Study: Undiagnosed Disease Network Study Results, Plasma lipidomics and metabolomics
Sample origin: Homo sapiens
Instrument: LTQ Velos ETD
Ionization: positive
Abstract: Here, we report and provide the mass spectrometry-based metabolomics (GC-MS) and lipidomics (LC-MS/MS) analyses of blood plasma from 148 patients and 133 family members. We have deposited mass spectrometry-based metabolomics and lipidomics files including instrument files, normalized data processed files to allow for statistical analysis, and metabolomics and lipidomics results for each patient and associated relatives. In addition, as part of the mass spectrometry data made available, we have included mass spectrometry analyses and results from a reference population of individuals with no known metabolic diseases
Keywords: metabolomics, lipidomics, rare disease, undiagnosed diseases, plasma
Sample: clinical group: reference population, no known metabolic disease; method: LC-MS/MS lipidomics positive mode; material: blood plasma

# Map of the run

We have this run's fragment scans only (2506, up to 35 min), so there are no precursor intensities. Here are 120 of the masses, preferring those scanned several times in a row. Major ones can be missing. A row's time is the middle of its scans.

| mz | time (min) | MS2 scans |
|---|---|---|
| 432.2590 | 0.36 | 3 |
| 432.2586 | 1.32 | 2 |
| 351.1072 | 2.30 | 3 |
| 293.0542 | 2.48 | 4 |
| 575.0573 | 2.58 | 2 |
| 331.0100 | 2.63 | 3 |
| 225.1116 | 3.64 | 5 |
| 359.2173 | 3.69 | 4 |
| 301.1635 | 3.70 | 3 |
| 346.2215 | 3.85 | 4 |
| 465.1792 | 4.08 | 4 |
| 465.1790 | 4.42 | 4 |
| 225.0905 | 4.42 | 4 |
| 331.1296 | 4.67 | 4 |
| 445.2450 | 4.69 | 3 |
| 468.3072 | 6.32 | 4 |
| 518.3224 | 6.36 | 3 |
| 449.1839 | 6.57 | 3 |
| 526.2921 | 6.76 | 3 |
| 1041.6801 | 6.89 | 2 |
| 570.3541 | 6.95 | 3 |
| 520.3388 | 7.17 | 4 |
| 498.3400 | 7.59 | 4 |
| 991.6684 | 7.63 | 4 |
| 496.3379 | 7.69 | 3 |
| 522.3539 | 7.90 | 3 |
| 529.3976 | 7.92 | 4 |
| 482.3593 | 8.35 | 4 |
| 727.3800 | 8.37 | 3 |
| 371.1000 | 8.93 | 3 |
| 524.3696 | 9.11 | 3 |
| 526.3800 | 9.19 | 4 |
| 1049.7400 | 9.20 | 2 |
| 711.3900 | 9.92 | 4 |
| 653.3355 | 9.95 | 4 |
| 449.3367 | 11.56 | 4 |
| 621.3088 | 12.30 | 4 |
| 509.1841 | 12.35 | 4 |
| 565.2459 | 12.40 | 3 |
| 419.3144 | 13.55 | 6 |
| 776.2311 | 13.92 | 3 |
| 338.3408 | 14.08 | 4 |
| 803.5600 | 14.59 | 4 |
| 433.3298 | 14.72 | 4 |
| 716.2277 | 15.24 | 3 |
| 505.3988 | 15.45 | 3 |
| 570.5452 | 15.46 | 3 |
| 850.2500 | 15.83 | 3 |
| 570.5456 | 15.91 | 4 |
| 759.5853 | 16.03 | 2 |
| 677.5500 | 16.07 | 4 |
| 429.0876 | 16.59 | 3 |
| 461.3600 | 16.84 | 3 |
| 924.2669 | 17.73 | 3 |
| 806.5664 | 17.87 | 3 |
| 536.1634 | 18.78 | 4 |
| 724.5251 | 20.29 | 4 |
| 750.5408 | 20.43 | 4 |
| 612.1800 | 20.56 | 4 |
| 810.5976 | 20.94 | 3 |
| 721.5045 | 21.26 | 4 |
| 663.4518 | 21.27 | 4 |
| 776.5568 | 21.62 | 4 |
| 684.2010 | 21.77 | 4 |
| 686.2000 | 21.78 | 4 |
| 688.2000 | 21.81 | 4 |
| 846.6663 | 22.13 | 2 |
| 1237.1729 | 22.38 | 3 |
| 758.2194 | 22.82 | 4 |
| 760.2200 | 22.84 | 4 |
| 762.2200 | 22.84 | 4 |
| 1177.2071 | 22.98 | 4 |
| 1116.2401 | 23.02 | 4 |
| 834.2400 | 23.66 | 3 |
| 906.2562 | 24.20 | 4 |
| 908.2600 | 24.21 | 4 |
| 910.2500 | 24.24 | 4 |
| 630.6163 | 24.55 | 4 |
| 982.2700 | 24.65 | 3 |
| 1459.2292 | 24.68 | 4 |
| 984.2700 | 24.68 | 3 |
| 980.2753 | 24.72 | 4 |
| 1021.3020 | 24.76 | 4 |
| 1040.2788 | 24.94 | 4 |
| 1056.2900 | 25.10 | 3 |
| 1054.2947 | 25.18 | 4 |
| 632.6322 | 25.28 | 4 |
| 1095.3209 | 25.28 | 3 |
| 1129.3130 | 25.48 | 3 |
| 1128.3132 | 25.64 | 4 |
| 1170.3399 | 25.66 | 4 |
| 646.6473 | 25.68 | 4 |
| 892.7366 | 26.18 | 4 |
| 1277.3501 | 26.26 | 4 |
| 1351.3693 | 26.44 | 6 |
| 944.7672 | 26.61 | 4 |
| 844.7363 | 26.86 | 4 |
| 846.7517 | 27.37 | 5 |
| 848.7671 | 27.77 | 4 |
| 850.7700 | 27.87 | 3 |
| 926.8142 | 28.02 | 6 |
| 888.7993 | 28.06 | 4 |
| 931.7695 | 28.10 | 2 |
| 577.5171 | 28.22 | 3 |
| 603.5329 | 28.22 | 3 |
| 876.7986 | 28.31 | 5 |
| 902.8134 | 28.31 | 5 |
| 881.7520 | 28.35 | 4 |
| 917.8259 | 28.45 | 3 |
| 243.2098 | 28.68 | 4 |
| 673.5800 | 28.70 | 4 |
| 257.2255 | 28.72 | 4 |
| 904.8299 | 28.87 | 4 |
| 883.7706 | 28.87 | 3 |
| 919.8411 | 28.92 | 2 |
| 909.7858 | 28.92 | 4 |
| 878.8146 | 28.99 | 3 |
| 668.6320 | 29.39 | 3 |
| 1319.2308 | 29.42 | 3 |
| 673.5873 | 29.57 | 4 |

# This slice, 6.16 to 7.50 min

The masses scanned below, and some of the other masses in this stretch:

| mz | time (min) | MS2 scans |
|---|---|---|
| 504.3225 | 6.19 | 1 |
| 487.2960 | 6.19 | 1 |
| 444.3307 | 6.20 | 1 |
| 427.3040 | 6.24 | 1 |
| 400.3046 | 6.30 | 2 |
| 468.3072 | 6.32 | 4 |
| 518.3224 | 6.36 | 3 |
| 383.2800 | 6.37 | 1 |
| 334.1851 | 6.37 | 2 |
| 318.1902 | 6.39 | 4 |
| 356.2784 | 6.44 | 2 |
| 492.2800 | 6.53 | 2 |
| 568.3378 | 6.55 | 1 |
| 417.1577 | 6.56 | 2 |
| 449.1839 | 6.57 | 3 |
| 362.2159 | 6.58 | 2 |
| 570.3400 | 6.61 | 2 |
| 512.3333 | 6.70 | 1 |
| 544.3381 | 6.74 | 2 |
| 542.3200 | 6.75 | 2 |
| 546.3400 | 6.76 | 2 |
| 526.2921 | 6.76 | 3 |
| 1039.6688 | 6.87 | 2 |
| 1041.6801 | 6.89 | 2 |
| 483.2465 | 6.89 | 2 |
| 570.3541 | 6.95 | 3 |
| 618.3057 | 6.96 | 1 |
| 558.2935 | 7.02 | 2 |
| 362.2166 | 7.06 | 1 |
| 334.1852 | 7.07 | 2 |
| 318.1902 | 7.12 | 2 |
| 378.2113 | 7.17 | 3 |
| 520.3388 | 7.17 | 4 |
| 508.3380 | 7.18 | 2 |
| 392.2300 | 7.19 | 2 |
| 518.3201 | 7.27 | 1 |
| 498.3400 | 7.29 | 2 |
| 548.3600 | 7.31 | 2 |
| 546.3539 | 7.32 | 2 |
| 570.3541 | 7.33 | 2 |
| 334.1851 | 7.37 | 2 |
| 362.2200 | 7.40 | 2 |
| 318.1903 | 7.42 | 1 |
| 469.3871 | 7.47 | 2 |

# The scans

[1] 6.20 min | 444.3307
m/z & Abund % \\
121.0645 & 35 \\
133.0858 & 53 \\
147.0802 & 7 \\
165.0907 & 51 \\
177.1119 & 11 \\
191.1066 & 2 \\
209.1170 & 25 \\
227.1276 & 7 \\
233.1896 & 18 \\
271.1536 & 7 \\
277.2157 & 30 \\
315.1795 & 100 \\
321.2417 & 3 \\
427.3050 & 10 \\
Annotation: Neutral losses: NH3 to 427.3050. Peaks explained: 315.1795 C16H27O6+, 165.0907 C10H13O2+, 121.0645 C8H9O+. Likely CC(C)(C)CC(C)(C)c1ccc(OCCOCCOCCOCCOCCO)cc1 (C24H42O6, [M+NH4]+). Class: Benzene and substituted derivatives.
Structure candidates for C24H42O6 [M+NH4]+, most likely first: CC(C)(C)CC(C)(C)c1ccc(OCCOCCOCCOCCOCCO)cc1, p=0.71; CCCCCC(C)(C)c1ccc(OCCOCCOCCOCCOCCO)cc1, p=0.04; something else, p=0.25

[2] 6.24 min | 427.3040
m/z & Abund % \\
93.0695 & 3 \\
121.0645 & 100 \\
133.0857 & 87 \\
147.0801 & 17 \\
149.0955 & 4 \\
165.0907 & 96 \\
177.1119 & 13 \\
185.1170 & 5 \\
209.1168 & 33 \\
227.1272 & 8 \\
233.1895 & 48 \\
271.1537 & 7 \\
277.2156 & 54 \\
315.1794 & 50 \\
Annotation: Elutes with scan 1, and the two masses fit one molecule, C24H42O6, as [M+NH4]+ there and [M+H]+ here. [M+H]+ of C24H42O6; best candidate, uncertain: CC(C)(C)CC(C)(C)c1ccc(OCCOCCOCCOCCOCCO)cc1. Class: Benzene and substituted derivatives.
Structure candidates for C24H42O6 [M+H]+, most likely first: CC(C)(C)CC(C)(C)c1ccc(OCCOCCOCCOCCOCCO)cc1, p=0.69; CCCCCC(C)(C)c1ccc(OCCOCCOCCOCCOCCO)cc1, p=0.04; something else, p=0.27

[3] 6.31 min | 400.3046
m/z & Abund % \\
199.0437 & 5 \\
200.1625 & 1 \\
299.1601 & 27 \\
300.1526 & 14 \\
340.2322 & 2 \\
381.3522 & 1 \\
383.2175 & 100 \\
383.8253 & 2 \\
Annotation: Best ion formula, uncertain: C22H42NO5+. This scan alone may not settle the call. Much of the strong signal is not assigned to this ion.

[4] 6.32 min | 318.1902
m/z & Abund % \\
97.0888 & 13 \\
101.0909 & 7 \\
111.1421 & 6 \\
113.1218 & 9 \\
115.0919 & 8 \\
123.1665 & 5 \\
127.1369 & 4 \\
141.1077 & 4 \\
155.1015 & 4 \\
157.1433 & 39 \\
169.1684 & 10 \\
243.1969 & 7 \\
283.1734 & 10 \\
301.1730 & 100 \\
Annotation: The ion is C15H28NO6+. This scan alone may not settle the call. Much of the strong signal is not assigned to this ion.

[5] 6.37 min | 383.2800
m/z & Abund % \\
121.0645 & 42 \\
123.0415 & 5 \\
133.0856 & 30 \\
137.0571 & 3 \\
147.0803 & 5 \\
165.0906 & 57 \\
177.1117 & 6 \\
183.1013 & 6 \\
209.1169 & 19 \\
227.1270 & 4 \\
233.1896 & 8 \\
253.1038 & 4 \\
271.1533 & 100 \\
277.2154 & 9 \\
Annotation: Likely Triton X-45(n=4), CC(C)(C)CC(C)(C)c1ccc(OCCOCCOCCOCCO)cc1 (C22H38O5, [M+H]+). Class: Benzene and substituted derivatives.
Structure candidates for C22H38O5 [M+H]+, most likely first: Triton X-45(n=4), CC(C)(C)CC(C)(C)c1ccc(OCCOCCOCCOCCO)cc1, p=0.74; something else, p=0.26

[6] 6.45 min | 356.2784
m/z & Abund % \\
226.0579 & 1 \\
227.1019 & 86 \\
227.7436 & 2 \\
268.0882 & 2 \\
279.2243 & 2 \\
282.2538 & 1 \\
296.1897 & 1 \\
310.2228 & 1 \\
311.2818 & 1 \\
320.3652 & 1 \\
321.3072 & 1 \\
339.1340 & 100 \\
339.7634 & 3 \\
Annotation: The ion is C20H38NO4+. This scan alone may not settle the call. Much of the strong signal is not assigned to this ion.

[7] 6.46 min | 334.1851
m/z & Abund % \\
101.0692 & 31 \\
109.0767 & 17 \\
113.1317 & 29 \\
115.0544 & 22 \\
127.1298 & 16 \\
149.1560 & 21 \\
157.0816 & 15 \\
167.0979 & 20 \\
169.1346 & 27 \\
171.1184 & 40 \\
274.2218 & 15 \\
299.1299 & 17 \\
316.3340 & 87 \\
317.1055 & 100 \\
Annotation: The ion is C15H28NO7+. This scan alone may not settle the call.

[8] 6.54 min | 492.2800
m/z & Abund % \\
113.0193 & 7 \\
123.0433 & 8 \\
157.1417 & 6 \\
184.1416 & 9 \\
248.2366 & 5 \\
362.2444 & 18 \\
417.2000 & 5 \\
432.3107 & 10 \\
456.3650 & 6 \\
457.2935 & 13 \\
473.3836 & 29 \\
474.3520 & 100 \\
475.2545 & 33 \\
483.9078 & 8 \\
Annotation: Neutral losses: NH3 to 475.2545. Best ion formula, uncertain: C23H42NO10+. This scan alone may not settle the call.

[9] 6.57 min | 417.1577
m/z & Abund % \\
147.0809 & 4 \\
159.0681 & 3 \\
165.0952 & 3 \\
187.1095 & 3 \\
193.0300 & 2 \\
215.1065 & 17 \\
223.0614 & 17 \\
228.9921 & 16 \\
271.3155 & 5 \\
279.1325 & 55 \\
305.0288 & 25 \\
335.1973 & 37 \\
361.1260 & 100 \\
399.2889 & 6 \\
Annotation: Best ion formula, uncertain: C19H31O6P2+. This scan alone may not settle the call.

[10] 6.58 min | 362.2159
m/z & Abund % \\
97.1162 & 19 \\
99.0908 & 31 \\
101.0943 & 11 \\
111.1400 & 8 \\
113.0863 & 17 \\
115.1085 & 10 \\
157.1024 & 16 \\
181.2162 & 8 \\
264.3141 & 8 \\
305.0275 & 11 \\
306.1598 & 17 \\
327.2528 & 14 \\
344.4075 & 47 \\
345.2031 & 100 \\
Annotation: The ion is C17H32NO7+. This scan alone may not settle the call.

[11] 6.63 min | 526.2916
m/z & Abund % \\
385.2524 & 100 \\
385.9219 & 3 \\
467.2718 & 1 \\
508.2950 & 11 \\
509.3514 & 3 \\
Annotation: Likely the lipid LPE 22:6 (C27H44NO7P, [M+H]+). This scan alone may not settle the call.

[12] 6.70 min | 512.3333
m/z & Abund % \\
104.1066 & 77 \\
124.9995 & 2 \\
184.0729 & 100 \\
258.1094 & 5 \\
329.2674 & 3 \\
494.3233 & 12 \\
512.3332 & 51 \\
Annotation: Neutral losses: H2O to 494.3233. A weak lead: LPC 16:0;O, C24H50NO8P, [M+H]+.

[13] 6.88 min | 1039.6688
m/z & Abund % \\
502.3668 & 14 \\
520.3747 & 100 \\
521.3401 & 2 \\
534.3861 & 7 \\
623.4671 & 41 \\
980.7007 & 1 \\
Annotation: Best ion formula, uncertain: C52H101N2O14P2+. This scan alone may not settle the call. Much of the strong signal is not assigned to this ion.

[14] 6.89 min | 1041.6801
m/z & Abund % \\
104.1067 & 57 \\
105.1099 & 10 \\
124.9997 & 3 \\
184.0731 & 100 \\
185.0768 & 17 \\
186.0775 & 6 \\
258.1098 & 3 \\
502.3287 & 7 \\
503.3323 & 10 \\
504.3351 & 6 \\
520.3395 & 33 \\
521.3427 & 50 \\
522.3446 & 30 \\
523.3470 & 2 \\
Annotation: Best ion formula, uncertain: C52H101N2O14P2+. The selected precursor is its M+2 isotope peak.

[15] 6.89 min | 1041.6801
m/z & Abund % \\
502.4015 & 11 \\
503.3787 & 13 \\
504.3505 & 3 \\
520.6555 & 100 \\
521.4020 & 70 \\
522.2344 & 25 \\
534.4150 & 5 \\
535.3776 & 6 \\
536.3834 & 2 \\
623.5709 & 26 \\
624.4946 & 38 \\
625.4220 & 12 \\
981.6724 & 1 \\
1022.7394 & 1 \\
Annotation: Best ion formula, uncertain: C52H101N2O14P2+. The selected precursor is its M+2 isotope peak.

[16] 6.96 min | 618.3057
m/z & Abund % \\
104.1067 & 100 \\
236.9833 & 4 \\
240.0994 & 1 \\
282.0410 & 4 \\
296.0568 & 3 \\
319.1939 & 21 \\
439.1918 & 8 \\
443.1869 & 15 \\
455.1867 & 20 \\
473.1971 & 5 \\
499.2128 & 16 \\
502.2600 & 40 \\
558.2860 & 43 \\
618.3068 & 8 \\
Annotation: Neutral losses: C2H4O2 to 558.2860. Low-mass fragments fit 104.1067 C5H14NO+.

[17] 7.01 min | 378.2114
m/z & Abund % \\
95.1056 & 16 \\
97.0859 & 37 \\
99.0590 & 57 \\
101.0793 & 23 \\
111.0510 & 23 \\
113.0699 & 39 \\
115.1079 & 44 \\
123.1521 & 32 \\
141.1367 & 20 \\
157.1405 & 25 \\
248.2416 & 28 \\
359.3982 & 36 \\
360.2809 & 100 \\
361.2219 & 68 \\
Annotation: Best ion formula, uncertain: C17H32NO8+. This scan alone may not settle the call.

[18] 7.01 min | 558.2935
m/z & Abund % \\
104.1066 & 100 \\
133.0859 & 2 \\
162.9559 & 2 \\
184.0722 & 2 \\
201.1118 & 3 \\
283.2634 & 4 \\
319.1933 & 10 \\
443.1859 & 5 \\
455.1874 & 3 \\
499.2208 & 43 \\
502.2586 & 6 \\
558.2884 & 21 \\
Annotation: Neutral losses: C3H9N to 499.2208. A weak lead: LPC 18:2, C26H50NO7P, [M+K]+. Another ion of the same compound would help confirm this.

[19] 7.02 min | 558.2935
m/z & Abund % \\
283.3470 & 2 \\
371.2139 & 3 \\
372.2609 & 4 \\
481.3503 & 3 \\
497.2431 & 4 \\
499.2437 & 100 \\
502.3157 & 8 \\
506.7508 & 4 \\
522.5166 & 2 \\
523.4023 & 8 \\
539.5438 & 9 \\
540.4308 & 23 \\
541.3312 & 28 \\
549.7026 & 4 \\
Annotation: A weak lead: LPC 18:2, C26H50NO7P, [M+K]+. Another ion of the same compound would help confirm this.

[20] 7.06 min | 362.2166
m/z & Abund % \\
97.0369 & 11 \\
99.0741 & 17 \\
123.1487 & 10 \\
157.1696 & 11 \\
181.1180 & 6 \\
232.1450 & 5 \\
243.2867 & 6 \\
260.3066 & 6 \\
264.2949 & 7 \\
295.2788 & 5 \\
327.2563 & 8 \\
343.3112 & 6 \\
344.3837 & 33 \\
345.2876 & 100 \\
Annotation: The ion is C17H32NO7+. This scan alone may not settle the call.

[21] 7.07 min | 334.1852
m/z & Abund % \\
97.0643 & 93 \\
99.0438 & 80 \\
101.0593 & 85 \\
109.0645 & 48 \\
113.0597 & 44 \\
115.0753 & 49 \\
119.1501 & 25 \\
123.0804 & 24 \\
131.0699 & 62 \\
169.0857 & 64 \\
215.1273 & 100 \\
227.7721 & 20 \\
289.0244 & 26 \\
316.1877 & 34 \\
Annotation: C15H28NO7+; most likely C15H24O7 as [M+NH4]+. No structure assigned. This scan alone may not settle the call.

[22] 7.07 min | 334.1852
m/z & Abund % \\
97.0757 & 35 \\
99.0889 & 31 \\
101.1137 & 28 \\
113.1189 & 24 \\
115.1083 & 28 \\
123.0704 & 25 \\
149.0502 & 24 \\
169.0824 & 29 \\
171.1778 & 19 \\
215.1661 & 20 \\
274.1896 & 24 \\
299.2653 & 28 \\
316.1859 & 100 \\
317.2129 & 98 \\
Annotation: The ion is C15H28NO7+. This scan alone may not settle the call.

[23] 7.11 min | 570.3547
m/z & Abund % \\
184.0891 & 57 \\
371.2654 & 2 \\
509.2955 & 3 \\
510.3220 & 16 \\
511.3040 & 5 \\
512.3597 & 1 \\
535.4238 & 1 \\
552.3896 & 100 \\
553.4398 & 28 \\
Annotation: Best ion formula, uncertain: C30H53NO7P+. This scan alone may not settle the call. Much of the strong signal is not assigned to this ion.

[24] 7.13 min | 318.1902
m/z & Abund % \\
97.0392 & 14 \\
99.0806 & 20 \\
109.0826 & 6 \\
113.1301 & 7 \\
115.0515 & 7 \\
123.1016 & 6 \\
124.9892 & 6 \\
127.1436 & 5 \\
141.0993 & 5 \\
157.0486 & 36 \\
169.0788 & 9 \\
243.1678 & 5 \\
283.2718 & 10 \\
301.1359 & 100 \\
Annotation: The ion is C15H28NO6+. This scan alone may not settle the call. Much of the strong signal is not assigned to this ion.

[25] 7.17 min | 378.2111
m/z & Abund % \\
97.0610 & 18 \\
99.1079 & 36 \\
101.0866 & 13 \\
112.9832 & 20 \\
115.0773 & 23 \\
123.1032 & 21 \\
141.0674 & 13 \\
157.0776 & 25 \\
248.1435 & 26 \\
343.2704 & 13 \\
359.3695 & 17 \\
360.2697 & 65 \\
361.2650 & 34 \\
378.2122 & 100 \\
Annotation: Best ion formula, uncertain: C17H32NO8+. This scan alone may not settle the call.

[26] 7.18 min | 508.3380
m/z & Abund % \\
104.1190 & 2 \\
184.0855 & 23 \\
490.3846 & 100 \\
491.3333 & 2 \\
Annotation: Best ion formula, uncertain: C25H51NO7P+. This scan alone may not settle the call. Much of the strong signal is not assigned to this ion.

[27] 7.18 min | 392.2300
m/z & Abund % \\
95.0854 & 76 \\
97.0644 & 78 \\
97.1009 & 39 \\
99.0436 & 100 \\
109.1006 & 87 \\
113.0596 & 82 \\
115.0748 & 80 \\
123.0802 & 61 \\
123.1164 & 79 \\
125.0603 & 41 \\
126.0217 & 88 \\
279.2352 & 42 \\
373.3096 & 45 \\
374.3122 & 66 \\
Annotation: Low-mass fragments fit 123.1164 C9H15+, 115.0748 C6H11O2+, 113.0596 C6H9O2+, 109.1006 C8H13+, 99.0436 C5H7O2+.

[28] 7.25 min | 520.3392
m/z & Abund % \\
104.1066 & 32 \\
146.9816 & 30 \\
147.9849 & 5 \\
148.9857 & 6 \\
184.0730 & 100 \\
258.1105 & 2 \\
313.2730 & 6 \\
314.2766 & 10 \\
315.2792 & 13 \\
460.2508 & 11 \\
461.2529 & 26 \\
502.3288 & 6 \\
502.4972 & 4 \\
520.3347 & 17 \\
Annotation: A weak lead: LPC 18:2, C26H50NO7P, [M+H]+.

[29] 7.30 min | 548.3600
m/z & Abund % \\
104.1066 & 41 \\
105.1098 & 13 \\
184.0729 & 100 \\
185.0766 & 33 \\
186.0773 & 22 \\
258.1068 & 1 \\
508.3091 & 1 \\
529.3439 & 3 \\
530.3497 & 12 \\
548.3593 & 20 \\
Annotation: Neutral losses: H2O to 530.3497. A weak lead: LPC 20:3, C28H52NO7P, [M+H]+. The selected precursor is its M+2 isotope peak.

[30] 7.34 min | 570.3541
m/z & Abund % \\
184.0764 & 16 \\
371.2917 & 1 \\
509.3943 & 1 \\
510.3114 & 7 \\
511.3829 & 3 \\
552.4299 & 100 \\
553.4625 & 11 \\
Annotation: The ion is C30H53NO7P+. This scan alone may not settle the call. Much of the strong signal is not assigned to this ion.

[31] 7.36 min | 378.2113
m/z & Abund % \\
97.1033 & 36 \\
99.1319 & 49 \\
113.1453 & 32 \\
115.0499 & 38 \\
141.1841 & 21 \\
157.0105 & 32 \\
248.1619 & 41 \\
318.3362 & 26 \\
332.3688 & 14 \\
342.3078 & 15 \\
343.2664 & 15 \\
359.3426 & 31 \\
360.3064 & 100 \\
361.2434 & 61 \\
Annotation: Low-mass fragments fit 115.0499 C4H7N2O2+.

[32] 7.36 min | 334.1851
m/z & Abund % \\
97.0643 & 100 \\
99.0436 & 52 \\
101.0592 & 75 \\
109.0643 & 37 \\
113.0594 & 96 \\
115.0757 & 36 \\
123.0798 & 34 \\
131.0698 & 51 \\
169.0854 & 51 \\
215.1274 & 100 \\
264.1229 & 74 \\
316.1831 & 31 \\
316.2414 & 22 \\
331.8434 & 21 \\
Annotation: The ion is C15H28NO7+. This scan alone may not settle the call.

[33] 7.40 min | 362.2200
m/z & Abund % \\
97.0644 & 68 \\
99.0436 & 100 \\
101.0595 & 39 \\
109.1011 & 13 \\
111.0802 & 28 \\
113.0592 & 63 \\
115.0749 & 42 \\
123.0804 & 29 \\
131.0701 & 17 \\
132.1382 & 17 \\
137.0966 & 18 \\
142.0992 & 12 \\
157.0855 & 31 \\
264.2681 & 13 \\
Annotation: Low-mass fragments fit 115.0749 C6H11O2+, 113.0592 C6H9O2+, 101.0595 C5H9O2+, 99.0436 C5H7O2+, 97.0644 C6H9O+.

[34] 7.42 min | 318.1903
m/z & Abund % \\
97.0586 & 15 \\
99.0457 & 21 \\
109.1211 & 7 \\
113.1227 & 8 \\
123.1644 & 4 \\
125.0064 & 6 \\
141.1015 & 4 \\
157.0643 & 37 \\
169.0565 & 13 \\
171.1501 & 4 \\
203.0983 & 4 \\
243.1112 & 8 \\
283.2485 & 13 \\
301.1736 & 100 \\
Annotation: The ion is C15H28NO6+. This scan alone may not settle the call.

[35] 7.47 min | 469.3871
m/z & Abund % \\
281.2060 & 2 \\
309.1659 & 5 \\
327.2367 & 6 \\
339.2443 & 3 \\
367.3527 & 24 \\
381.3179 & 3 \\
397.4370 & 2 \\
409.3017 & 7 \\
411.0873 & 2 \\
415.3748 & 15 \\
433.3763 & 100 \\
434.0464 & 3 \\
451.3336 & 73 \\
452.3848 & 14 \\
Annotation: Best ion formula, uncertain: C28H53O5+. This scan alone may not settle the call. Much of the strong signal is not assigned to this ion.

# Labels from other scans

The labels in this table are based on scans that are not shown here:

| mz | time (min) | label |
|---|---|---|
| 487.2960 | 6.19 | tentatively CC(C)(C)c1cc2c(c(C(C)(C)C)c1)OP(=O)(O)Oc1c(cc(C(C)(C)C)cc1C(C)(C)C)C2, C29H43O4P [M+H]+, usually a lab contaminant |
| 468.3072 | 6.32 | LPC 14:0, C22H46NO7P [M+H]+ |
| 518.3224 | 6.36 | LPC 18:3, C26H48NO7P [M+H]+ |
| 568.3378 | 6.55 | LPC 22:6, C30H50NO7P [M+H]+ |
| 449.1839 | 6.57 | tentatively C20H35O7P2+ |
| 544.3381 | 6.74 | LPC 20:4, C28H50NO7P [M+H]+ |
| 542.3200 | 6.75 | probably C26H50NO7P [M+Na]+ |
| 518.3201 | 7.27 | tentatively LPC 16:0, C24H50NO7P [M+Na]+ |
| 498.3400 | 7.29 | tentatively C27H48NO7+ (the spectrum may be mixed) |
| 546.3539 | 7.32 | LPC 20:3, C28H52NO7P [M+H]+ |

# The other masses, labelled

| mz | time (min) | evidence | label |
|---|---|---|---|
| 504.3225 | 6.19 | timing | probably [M+NH4]+ of the molecule that gives 487.2960 (C29H43O4P), usually a lab contaminant |
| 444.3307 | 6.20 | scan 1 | likely CC(C)(C)CC(C)(C)c1ccc(OCCOCCOCCOCCOCCO)cc1, C24H42O6 [M+NH4]+, usually a lab contaminant |
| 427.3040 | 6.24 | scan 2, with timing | probably [M+H]+ of the molecule that gives 444.3307 (likely CC(C)(C)CC(C)(C)c1ccc(OCCOCCOCCOCCOCCO)cc1), usually a lab contaminant |
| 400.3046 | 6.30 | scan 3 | tentatively C22H42NO5+ (the spectrum may be mixed) |
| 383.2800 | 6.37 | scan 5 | likely Triton X-45(n=4), C22H38O5 [M+H]+, usually a lab contaminant |
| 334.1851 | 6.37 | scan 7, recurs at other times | probably C15H28NO7+ (perhaps background, or a peak's tail) |
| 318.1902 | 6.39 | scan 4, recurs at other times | probably C15H28NO6+ (the spectrum may be mixed) (perhaps background, or a peak's tail) |
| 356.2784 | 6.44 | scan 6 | probably C20H38NO4+ (the spectrum may be mixed) |
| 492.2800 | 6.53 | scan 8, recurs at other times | tentatively C23H42NO10+ (perhaps background, or a peak's tail) |
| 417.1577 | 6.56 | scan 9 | tentatively C19H31O6P2+ |
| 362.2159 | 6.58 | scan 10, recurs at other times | probably C17H32NO7+ (perhaps background, or a peak's tail) |
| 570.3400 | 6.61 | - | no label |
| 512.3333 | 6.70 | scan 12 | tentatively LPC 16:0;O, C24H50NO8P [M+H]+ |
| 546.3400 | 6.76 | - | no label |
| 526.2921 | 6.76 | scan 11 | likely LPE 22:6, C27H44NO7P [M+H]+ |
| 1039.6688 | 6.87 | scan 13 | tentatively C52H101N2O14P2+ (the spectrum may be mixed) |
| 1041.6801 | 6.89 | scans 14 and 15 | perhaps an isotope peak of C52H101N2O14P2+ |
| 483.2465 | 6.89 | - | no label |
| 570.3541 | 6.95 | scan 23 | tentatively C30H53NO7P+ (the spectrum may be mixed) |
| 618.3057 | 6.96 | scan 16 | no label |
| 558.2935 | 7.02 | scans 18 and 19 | tentatively LPC 18:2, C26H50NO7P [M+K]+ |
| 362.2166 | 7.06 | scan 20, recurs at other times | probably C17H32NO7+ (perhaps background, or a peak's tail) |
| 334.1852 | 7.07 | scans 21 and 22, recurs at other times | probably C15H24O7 [M+NH4]+ (perhaps background, or a peak's tail) |
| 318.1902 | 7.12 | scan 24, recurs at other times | probably C15H28NO6+ (the spectrum may be mixed) (perhaps background, or a peak's tail) |
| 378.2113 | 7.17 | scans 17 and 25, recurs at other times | tentatively C17H32NO8+ (perhaps background, or a peak's tail) |
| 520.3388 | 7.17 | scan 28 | tentatively LPC 18:2, C26H50NO7P [M+H]+ |
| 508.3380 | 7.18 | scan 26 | tentatively C25H51NO7P+ (the spectrum may be mixed) |
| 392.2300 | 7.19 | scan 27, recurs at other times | no label (perhaps background, or a peak's tail) |
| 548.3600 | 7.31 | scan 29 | perhaps an isotope peak of C28H53NO7P+ |
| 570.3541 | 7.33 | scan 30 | probably C30H53NO7P+ (the spectrum may be mixed) |
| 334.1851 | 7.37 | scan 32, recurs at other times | probably C15H28NO7+ (perhaps background, or a peak's tail) |
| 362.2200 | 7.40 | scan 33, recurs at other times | no label (perhaps background, or a peak's tail) |
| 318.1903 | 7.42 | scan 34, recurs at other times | probably C15H28NO6+ (perhaps background, or a peak's tail) |
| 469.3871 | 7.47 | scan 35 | tentatively C28H53O5+ (the spectrum may be mixed) |

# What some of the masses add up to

- At 6.19 min, 2 masses probably come from one molecule, tentatively CC(C)(C)c1cc2c(c(C(C)(C)C)c1)OP(=O)(O)Oc1c(cc(C(C)(C)C)cc1C(C)(C)C)C2 (C29H43O4P), usually a lab contaminant: 487.2960 [M+H]+ and 504.3225 [M+NH4]+.
- At 6.20 min, 2 masses probably come from one molecule, likely CC(C)(C)CC(C)(C)c1ccc(OCCOCCOCCOCCOCCO)cc1 (C24H42O6), usually a lab contaminant: 444.3307 [M+NH4]+ and 427.3040 [M+H]+.